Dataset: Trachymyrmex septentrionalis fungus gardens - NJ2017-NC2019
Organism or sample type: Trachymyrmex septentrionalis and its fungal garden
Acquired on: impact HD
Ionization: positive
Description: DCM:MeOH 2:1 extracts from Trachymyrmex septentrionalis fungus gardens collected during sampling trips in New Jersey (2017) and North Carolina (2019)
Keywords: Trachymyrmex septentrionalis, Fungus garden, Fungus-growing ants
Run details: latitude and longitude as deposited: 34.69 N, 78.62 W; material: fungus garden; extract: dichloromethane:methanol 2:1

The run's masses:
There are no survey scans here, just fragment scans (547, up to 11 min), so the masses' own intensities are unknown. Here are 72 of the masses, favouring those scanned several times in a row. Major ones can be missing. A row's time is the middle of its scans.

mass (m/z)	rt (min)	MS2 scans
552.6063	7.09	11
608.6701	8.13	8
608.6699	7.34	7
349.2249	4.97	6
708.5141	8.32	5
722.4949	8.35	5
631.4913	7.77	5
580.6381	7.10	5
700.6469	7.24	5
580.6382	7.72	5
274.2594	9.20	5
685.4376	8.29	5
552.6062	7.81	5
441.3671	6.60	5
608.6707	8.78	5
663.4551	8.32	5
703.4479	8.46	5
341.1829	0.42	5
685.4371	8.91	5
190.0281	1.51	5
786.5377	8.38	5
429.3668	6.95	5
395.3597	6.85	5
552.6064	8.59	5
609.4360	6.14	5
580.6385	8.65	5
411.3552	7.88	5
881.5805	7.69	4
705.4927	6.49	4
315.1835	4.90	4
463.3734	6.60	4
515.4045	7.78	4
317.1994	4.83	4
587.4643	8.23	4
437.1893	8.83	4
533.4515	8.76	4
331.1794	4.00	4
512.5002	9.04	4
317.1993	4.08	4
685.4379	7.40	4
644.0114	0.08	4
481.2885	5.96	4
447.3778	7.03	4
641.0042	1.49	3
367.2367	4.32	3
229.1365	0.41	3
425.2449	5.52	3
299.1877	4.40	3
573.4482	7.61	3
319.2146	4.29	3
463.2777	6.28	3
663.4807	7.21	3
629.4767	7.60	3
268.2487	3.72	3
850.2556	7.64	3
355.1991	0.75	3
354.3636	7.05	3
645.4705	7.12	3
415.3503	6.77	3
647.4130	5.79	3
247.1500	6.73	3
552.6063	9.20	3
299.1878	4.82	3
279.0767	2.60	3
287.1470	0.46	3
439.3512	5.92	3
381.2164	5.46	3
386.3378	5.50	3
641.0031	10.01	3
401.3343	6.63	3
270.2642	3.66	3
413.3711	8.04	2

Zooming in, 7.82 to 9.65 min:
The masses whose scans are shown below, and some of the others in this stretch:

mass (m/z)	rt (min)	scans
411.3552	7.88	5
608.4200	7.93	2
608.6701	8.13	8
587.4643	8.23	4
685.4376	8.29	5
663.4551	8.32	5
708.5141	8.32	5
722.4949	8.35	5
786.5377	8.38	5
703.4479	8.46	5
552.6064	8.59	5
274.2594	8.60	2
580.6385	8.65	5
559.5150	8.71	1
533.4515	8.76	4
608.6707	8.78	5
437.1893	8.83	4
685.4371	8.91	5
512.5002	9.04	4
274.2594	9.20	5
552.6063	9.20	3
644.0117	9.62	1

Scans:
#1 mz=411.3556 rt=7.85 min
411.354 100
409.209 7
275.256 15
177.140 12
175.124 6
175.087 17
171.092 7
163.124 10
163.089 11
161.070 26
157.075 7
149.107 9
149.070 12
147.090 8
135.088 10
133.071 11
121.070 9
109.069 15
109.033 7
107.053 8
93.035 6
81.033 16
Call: By mass alone: 171.092 C11H11N2+, 149.107 C9H13N2+. Formula: undetermined. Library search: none.

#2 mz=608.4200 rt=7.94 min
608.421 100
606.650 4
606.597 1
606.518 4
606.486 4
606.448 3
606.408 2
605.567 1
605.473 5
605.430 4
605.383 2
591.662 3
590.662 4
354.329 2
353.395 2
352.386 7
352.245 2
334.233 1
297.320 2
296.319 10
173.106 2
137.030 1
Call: Tentative composition C36H60NNaO3P+. Another ion of the same compound would help confirm this.

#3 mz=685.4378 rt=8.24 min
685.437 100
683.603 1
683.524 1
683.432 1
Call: The ion is C42H63NaO4P+. Another ion of the same compound would help confirm this.

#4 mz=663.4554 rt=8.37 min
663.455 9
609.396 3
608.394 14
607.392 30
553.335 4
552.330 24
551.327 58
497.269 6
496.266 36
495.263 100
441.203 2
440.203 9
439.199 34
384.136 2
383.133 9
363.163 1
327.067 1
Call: Putatively Tris(2,4-di-tert-butylphenyl)phosphate (C42H63O4P, [M+H]+): CC(C)(C)c1ccc(OP(=O)(Oc2ccc(C(C)(C)C)cc2C(C)(C)C)Oc2ccc(C(C)(C)C)cc2C(C)(C)C)c(C(C)(C)C)c1. Class: Organic acids and derivatives / Organic phosphoric acids and derivatives.
Peaks: 663.455 = C42H64O4P+ precursor; 607.392 = C38H56O4P+; 551.327 = C34H48O4P+

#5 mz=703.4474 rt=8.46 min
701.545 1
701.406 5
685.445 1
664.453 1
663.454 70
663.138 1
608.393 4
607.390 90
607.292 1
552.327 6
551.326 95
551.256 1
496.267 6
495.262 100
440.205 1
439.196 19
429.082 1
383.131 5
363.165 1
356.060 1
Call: Tentative composition C42H65NaO5P+. Estimated probability 0.87.
Peaks: 663.454 = C42H64O4P+; 551.326 = C32H49NaO4P+; 495.262 = C28H41NaO4P+

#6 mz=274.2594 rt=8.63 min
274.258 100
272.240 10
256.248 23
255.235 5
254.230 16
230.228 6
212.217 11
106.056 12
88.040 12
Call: Neutral losses: H2O to 256.248. Formula: undetermined. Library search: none.

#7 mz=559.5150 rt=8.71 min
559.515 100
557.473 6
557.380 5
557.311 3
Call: Reads as inorganic or metal-containing ion. A better scan would help confirm this. Estimated probability 0.78.

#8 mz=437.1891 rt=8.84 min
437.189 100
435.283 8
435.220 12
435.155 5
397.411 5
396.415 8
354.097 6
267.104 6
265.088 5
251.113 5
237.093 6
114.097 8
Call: Tentative composition C25H29N2O3S+. A better scan would help confirm this.

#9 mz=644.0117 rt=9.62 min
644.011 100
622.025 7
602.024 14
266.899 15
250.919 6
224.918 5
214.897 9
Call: Reads as inorganic or metal-containing ion. Estimated probability 0.65.

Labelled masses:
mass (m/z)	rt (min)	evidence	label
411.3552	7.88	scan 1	unassigned
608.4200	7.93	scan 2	tentatively C36H60NNaO3P+
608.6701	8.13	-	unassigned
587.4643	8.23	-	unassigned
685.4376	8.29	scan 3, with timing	probably [M+Na]+ of the molecule that gives 663.4551 (putatively Tris(2,4-di-tert-butylphenyl)phosphate), usually a lab contaminant
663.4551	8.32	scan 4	putatively Tris(2,4-di-tert-butylphenyl)phosphate, C42H63O4P [M+H]+, usually a lab contaminant
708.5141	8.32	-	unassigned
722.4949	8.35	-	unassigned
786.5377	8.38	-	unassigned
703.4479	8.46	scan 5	tentatively C42H65NaO5P+
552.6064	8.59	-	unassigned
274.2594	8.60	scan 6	unassigned
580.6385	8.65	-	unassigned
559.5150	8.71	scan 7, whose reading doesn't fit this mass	unassigned
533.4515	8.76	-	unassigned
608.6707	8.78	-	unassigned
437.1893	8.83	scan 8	tentatively C25H29N2O3S+
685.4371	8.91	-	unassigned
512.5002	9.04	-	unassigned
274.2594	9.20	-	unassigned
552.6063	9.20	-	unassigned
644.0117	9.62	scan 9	probably an inorganic or metal-containing ion

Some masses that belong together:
- At 8.32 min, 2 masses probably come from one molecule, putatively Tris(2,4-di-tert-butylphenyl)phosphate (C42H63O4P), usually a lab contaminant: 663.4551 [M+H]+ and 685.4376 [M+Na]+.